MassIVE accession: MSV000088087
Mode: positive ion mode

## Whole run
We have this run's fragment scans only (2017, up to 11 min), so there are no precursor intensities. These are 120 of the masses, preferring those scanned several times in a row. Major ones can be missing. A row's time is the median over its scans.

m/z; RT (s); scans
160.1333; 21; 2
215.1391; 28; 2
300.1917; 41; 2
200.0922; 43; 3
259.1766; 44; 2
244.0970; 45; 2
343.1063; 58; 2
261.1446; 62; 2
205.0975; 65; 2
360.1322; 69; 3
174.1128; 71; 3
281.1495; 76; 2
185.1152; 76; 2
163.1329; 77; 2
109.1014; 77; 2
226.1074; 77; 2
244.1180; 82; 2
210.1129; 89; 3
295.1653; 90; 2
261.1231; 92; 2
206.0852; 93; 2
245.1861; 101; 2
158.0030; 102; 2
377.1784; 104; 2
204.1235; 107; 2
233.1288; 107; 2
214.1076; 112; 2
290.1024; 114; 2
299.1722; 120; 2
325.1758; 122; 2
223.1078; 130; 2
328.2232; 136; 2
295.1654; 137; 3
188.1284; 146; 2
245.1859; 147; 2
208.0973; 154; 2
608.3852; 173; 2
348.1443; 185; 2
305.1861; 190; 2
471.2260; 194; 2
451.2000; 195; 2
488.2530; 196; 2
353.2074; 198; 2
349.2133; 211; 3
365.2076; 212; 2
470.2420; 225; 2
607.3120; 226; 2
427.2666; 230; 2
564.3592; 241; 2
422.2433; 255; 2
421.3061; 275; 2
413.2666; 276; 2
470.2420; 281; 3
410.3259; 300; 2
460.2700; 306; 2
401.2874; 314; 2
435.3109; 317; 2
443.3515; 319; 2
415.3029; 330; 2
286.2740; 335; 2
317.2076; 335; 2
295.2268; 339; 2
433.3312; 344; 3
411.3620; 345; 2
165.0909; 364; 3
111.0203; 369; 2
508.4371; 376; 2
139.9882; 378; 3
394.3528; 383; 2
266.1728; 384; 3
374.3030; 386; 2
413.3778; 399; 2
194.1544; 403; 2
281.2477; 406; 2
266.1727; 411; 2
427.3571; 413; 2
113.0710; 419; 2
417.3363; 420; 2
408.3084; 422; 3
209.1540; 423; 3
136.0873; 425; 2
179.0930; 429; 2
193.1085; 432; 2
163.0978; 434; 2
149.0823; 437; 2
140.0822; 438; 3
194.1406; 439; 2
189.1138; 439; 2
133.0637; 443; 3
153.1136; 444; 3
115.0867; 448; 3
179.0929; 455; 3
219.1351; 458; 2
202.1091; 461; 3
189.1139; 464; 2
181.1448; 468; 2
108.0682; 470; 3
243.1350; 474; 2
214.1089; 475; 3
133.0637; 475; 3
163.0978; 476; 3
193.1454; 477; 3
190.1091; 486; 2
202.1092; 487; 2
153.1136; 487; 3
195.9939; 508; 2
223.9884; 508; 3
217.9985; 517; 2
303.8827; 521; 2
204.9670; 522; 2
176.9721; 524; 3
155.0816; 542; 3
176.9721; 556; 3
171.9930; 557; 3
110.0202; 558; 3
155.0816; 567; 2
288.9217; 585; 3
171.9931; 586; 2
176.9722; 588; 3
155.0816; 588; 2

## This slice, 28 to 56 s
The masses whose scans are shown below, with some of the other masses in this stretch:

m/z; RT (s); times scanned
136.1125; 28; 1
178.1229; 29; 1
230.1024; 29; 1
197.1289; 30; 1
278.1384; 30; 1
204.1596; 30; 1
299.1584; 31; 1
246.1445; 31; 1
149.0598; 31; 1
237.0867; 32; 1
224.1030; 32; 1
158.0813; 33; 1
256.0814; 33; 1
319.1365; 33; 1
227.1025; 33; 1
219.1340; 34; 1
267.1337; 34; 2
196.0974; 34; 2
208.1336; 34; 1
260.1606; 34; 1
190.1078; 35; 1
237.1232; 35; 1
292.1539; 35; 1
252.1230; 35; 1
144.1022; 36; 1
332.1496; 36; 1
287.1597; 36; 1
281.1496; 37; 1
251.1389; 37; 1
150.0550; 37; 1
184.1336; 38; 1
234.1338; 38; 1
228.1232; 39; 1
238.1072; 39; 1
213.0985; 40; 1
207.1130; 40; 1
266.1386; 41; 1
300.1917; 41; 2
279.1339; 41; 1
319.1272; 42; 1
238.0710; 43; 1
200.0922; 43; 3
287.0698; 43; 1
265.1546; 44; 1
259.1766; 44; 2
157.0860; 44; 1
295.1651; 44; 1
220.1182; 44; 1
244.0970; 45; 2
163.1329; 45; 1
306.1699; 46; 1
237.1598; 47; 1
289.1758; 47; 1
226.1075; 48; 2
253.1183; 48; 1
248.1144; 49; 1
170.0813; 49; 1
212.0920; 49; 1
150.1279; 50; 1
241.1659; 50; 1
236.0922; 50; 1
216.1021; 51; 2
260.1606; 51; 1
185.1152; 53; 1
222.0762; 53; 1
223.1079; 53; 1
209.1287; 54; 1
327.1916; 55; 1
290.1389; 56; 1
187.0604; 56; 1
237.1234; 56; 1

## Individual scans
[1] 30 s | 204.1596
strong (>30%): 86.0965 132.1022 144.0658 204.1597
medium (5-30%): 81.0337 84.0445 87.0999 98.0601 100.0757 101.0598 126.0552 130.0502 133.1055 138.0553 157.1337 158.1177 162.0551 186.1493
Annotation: Assigned ions: 186.1493 C10H20NO2+, 158.1177 C8H16NO2+, 132.1022 C6H14NO2+, 101.0598 C5H9O2+, 100.0757 C5H10NO+, 86.0965 C5H12N+. Likely formula C10H21NO3 ([M+H]+, ion C10H22NO3+). Estimated probability 0.93.

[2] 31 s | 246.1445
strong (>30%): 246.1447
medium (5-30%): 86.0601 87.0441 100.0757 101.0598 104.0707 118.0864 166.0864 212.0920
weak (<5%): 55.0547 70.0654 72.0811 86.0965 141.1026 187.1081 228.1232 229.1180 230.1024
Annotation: Peaks explained: 118.0864 C5H12NO2+, 104.0707 C4H10NO2+, 101.0598 C5H9O2+, 100.0757 C5H10NO+, 87.0441 C4H7O2+, 86.0601 C4H8NO+. Likely formula C10H19N3O4 ([M+H]+, ion C10H20N3O4+). Estimated probability 0.96. Class: Carboxylic acids and derivatives.
Candidates for C10H19N3O4 [M+H]+, with the chance of each:
6% Asparaginyl-Isoleucine, CCC(C)C(NC(=O)C(N)CC(N)=O)C(=O)O
5% Asn-Leu, CC(C)CC(NC(=O)C(N)CC(N)=O)C(=O)O
89% something else

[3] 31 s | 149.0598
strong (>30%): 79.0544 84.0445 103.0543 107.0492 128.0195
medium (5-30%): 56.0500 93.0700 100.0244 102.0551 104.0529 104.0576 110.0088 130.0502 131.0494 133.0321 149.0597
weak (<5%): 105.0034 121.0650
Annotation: Assigned ions: 131.0494 C9H7O+, 121.0650 C8H9O+, 107.0492 C7H7O+, 103.0543 C8H7+, 93.0700 C7H9+, 79.0544 C6H7+. Likely formula C9H8O2 ([M+H]+, ion C9H9O2+). Estimated probability 0.98.

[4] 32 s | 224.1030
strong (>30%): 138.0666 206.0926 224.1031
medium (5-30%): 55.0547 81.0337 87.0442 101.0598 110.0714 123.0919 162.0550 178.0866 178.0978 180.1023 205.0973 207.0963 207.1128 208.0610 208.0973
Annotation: Assigned ions: 206.0926 C10H12N3O2+, 178.0978 C9H12N3O+, 138.0666 C6H8N3O+, 123.0919 C7H11N2+. Composition C10H14N3O3+; not identified further. Estimated probability 0.98.

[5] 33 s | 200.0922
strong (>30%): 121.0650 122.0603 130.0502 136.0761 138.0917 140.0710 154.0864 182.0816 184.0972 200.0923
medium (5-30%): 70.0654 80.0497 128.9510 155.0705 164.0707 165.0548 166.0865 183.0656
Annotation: Peaks explained: 182.0816 C9H12NO3+, 154.0864 C8H12NO2+, 140.0710 C7H10NO2+, 138.0917 C8H12NO+, 130.0502 C5H8NO3+, 121.0650 C8H9O+. Composition C9H14NO4+; not identified further. Estimated probability 0.92.

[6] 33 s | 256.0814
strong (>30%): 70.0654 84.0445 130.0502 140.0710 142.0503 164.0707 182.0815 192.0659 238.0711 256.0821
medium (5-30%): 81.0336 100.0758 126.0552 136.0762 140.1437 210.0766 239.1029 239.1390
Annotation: Peaks explained: 238.0711 C11H12NO5+, 192.0659 C10H10NO3+, 164.0707 C9H10NO2+, 70.0654 C4H8N+. Likely formula C11H13NO6 ([M+H]+, ion C11H14NO6+). Estimated probability 0.94. Class: Carboxylic acids and derivatives.
Candidates for C11H13NO6 [M+H]+, with the chance of each:
11% 2-(3,4-dimethyl-2,5-dioxopyrrol-1-yl)pentanedioic acid, CC1=C(C)C(=O)N(C(CCC(=O)O)C(=O)O)C1=O
89% something else

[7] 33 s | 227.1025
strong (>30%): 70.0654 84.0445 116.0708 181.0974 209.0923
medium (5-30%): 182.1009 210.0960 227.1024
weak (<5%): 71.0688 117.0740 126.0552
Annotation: Assigned ions: 209.0923 C10H13N2O3+, 116.0708 C5H10NO2+, 84.0445 C4H6NO+, 70.0654 C4H8N+. Composition C10H15N2O4+; not identified further. Estimated probability 1.00. Class: Carboxylic acids and derivatives.

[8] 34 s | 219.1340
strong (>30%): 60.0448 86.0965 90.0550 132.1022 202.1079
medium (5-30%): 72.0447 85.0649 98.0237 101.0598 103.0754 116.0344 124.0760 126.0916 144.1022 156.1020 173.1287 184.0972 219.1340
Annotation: Fragment formulas: 90.0550 C3H8NO2+, 60.0448 C2H6NO+. Likely formula C9H18N2O4 ([M+H]+, ion C9H19N2O4+). Estimated probability 0.93. Class: Carboxylic acids and derivatives.
Candidates for C9H18N2O4 [M+H]+, with the chance of each:
47% Pantothenamide, CC(C)(CO)C(O)C(=O)NCCC(N)=O
4% CC(C)(CN)C(O)C(=O)NCCC(=O)O
49% something else

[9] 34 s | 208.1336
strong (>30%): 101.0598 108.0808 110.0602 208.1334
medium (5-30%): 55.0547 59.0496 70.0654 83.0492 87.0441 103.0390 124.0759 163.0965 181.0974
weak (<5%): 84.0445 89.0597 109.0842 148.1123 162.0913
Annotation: Peaks explained: 108.0808 C7H10N+, 101.0598 C5H9O2+. Composition C12H18NO2+; not identified further. Estimated probability 1.00.

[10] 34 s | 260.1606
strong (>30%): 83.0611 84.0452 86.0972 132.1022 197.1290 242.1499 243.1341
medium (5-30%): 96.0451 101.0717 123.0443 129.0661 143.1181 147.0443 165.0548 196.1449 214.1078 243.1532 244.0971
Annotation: Assigned ions: 242.1499 C11H20N3O3+, 197.1290 C10H17N2O2+, 86.0972 C5H12N+. Likely formula C11H21N3O4 ([M+H]+, ion C11H22N3O4+). Estimated probability 0.97. Class: Carboxylic acids and derivatives.
Candidates for C11H21N3O4 [M+H]+, with the chance of each:
10% Gln-Ile, CCC(C)C(NC(=O)C(N)CCC(N)=O)C(=O)O
6% Gln-Leu, CC(C)CC(NC(=O)C(N)CCC(N)=O)C(=O)O
84% something else

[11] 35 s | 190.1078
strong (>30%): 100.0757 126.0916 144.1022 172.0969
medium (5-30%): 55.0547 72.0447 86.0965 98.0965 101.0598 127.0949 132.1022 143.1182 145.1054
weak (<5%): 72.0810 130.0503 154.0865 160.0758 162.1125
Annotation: Composition C8H16NO4+; not identified further. Estimated probability 1.00. Class: Carboxylic acids and derivatives.

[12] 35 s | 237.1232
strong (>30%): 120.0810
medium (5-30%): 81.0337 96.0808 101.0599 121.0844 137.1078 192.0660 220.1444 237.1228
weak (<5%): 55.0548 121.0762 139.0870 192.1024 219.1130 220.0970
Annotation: Peaks explained: 192.0660 C10H10NO3+, 137.1078 C8H13N2+, 120.0810 C8H10N+, 101.0599 C5H9O2+, 96.0808 C6H10N+, 81.0337 C5H5O+. Composition C12H17N2O3+; not identified further. Estimated probability 1.00.

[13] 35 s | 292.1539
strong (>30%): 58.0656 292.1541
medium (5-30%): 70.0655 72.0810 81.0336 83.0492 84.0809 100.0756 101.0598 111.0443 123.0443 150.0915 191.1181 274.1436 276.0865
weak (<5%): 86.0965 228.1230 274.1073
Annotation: Assigned product ions: 81.0336 C5H5O+, 58.0656 C3H8N+. Tentative composition C16H22NO4+. Estimated probability 0.86.

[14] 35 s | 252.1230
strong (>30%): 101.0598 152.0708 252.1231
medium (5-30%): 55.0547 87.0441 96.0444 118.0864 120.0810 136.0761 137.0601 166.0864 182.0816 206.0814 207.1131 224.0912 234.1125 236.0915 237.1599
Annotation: Assigned product ions: 152.0708 C8H10NO2+, 101.0598 C5H9O2+. Composition C13H18NO4+; not identified further. Estimated probability 0.99.

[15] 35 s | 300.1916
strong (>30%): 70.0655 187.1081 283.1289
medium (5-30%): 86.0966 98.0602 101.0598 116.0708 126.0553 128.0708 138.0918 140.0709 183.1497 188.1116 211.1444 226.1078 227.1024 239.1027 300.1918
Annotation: Assigned product ions: 187.1081 C8H15N2O3+, 140.0709 C7H10NO2+, 128.0708 C6H10NO2+, 116.0708 C5H10NO2+, 86.0966 C5H12N+, 70.0655 C4H8N+. Likely formula C14H25N3O4 ([M+H]+, ion C14H26N3O4+). Estimated probability 0.98.
Candidates for C14H25N3O4 [M+H]+, with the chance of each:
8% Ile-Pro-Ala, CCC(C)C(N)C(=O)N1CCCC1C(=O)NC(C)C(=O)O
3% Leu-Pro-Ala, CC(C)CC(N)C(=O)N1CCCC1C(=O)NC(C)C(=O)O
89% something else

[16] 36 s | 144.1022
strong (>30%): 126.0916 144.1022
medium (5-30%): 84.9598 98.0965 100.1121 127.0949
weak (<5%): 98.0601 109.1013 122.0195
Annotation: Assigned ions: 126.0916 C7H12NO+, 100.1121 C6H14N+, 98.0965 C6H12N+. Composition C7H14NO2+; not identified further. Estimated probability 0.97.

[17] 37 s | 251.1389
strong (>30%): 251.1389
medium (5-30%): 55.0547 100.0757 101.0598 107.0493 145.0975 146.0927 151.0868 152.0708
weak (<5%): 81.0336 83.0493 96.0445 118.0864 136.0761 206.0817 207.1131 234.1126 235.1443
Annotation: Fragment formulas: 107.0493 C7H7O+, 101.0598 C5H9O2+, 100.0757 C5H10NO+. Composition C13H19N2O3+; not identified further. Estimated probability 0.97.

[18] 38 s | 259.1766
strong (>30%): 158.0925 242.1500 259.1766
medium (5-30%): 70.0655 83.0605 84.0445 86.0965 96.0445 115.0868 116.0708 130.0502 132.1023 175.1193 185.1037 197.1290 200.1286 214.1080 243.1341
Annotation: Peaks explained: 242.1500 C11H20N3O3+, 158.0925 C6H12N3O2+. Likely formula C11H22N4O3 ([M+H]+, ion C11H23N4O3+). Estimated probability 0.89. Class: Carboxylic acids and derivatives.

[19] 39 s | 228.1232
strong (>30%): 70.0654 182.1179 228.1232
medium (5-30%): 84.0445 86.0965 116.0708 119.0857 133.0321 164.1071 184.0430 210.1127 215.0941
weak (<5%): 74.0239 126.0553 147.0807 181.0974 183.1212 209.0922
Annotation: Fragments: 182.1179 C10H16NO2+, 164.1071 C10H14NO+, 116.0708 C5H10NO2+, 70.0654 C4H8N+. Likely formula C11H17NO4 ([M+H]+, ion C11H18NO4+). Estimated probability 0.96. Class: Carboxylic acids and derivatives.

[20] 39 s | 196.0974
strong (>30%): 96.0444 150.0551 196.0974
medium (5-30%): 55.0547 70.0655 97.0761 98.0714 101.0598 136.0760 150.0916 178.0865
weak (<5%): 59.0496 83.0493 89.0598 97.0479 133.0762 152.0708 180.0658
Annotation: Composition C10H14NO3+; not identified further. Estimated probability 0.99.

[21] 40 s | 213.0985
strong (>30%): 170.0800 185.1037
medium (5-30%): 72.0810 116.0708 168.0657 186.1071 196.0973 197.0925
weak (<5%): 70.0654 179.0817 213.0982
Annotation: Assigned product ions: 185.1037 C7H13N4O2+, 116.0708 C5H10NO2+. Likely formula C8H12N4O3 ([M+H]+, ion C8H13N4O3+). Estimated probability 0.92.
Candidates for C8H12N4O3 [M+H]+, with the chance of each:
48% CN(C=O)c1c(N)n(C)c(=O)n(C)c1=O
52% something else

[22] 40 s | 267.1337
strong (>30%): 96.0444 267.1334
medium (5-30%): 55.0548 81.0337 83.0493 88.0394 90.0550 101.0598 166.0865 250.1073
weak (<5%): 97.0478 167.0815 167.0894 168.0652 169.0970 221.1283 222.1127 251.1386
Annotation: Assigned product ions: 166.0865 C9H12NO2+, 101.0598 C5H9O2+, 96.0444 C5H6NO+, 90.0550 C3H8NO2+, 88.0394 C3H6NO2+, 55.0548 C4H7+. Composition C13H19N2O4+; not identified further. Estimated probability 0.94. Class: Carboxylic acids and derivatives.

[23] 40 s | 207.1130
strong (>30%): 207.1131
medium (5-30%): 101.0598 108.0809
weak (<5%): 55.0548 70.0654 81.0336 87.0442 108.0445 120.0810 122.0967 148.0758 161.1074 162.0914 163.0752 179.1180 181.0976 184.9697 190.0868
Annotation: Assigned ions: 190.0868 C11H12NO2+, 162.0914 C10H12NO+, 122.0967 C8H12N+, 108.0809 C7H10N+, 101.0598 C5H9O2+, 87.0442 C4H7O2+. Composition C11H15N2O2+; not identified further. Estimated probability 0.97.

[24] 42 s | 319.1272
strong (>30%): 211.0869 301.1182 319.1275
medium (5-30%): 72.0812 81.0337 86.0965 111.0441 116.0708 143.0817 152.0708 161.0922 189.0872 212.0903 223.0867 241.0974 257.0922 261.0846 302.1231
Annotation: Precursor loses H2O to 301.1182. Tentative composition C14H20N2NaO5+. Another ion of the same compound would help confirm this. Estimated probability 0.51.

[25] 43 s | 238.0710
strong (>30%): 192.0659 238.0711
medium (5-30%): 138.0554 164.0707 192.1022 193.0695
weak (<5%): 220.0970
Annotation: Composition C11H12NO5+; not identified further. Estimated probability 0.99.

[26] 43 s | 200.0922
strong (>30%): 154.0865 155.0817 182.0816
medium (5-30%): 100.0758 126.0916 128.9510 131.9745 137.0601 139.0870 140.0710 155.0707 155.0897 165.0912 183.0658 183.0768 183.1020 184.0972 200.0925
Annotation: Peaks explained: 182.0816 C9H12NO3+, 154.0865 C8H12NO2+, 140.0710 C7H10NO2+, 126.0916 C7H12NO+. Composition C9H14NO4+; not identified further. Estimated probability 0.96.

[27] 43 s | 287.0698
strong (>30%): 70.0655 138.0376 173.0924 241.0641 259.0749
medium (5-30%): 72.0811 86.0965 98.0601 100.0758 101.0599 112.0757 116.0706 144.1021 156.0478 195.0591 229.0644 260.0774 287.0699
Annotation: Assigned product ions: 259.0749 C10H15N2O4S+, 241.0641 C10H13N2O3S+, 173.0924 C7H13N2O3+, 138.0376 C7H8NS+, 98.0601 C5H8NO+, 70.0655 C4H8N+. Likely formula C11H14N2O5S ([M+H]+, ion C11H15N2O5S+). Estimated probability 0.72.

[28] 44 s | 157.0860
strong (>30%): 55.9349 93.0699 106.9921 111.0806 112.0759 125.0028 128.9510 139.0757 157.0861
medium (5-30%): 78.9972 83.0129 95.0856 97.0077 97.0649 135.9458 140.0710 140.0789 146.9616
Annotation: Precursor loses H2O to 139.0757, CH2O2 to 111.0806, C2H4O2 to 97.0649, CH2O2 + H2O to 93.0699. Assigned product ions: 139.0757 C8H11O2+, 111.0806 C7H11O+, 95.0856 C7H11+, 93.0699 C7H9+. Likely formula C8H12O3 ([M+H]+, ion C8H13O3+). Some main peaks are unassigned, so the spectrum may be mixed.

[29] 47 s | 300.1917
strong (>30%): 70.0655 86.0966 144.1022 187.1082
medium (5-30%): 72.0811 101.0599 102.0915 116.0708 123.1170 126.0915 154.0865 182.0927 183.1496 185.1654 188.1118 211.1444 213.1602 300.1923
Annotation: Fragment formulas: 187.1082 C8H15N2O3+, 144.1022 C7H14NO2+, 86.0966 C5H12N+, 70.0655 C4H8N+. Likely formula C14H25N3O4 ([M+H]+, ion C14H26N3O4+). Estimated probability 0.96.
Candidates for C14H25N3O4 [M+H]+, with the chance of each:
17% Ile-Pro-Ala, CCC(C)C(N)C(=O)N1CCCC1C(=O)NC(C)C(=O)O
3% Leu-Pro-Ala, CC(C)CC(N)C(=O)N1CCCC1C(=O)NC(C)C(=O)O
80% something else

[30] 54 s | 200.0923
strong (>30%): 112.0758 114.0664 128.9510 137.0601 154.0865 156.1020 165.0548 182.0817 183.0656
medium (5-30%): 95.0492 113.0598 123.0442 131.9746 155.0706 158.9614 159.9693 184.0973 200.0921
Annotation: Assigned product ions: 165.0548 C9H9O3+, 156.1020 C8H14NO2+. Composition C9H14NO4+; not identified further. Estimated probability 0.95.

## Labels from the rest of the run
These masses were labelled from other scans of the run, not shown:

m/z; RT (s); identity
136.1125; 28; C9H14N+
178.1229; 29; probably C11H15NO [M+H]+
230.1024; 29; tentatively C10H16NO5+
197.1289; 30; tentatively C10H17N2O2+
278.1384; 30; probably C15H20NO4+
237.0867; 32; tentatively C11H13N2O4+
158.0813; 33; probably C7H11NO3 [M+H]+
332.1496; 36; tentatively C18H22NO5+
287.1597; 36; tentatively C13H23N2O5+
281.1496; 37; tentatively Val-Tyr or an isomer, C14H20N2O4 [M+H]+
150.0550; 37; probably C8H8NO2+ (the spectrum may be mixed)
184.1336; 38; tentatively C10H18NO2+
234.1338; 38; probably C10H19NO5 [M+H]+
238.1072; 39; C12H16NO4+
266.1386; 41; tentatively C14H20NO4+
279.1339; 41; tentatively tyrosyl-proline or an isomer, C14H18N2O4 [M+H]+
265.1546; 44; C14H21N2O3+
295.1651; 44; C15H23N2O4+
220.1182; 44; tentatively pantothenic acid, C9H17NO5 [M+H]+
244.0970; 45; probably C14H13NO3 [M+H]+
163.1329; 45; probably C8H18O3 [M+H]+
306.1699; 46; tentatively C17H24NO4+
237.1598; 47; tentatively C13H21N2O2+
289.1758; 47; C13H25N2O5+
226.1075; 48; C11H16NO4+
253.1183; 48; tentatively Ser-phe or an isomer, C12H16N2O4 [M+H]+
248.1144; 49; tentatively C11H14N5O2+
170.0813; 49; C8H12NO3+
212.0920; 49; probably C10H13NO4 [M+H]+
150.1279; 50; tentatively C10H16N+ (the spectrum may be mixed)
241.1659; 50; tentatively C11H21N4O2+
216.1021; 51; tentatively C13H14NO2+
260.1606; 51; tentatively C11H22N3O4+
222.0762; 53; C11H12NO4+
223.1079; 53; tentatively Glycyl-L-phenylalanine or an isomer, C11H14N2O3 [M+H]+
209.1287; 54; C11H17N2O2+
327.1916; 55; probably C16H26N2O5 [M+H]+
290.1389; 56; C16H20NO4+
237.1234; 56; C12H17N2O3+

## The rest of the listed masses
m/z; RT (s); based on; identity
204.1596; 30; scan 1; probably C10H21NO3 [M+H]+
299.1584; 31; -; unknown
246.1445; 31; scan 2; probably C10H19N3O4 [M+H]+
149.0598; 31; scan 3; probably C9H8O2 [M+H]+
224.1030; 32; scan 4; C10H14N3O3+
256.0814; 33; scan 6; probably C11H13NO6 [M+H]+
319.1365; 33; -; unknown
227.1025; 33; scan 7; C10H15N2O4+
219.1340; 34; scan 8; probably C9H18N2O4 [M+H]+
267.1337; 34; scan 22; C13H19N2O4+
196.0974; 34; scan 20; C10H14NO3+
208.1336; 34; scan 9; C12H18NO2+
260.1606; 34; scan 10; probably C11H21N3O4 [M+H]+
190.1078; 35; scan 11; C8H16NO4+
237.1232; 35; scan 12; C12H17N2O3+
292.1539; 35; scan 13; tentatively C16H22NO4+
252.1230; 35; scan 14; C13H18NO4+
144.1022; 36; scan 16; C7H14NO2+
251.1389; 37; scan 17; C13H19N2O3+
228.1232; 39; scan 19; probably C11H17NO4 [M+H]+
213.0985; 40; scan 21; probably C8H12N4O3 [M+H]+
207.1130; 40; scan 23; C11H15N2O2+
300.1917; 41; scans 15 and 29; probably C14H25N3O4 [M+H]+
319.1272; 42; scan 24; tentatively C14H20N2NaO5+
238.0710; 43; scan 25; C11H12NO5+
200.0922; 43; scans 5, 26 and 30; C9H14NO4+
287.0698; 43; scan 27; probably C11H14N2O5S [M+H]+
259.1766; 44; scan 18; probably C11H22N4O3 [M+H]+
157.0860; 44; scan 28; probably C8H12O3 [M+H]+ (the spectrum may be mixed)
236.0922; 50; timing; probably [M+H-NH3]+ of the molecule that gives 253.1183 (tentatively Ser-phe or an isomer)
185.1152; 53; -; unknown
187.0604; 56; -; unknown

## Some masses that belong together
- At 48 s, 2 masses probably come from one molecule, tentatively Ser-phe or an isomer (C12H16N2O4): 253.1183 [M+H]+ and 236.0922 [M+H-NH3]+.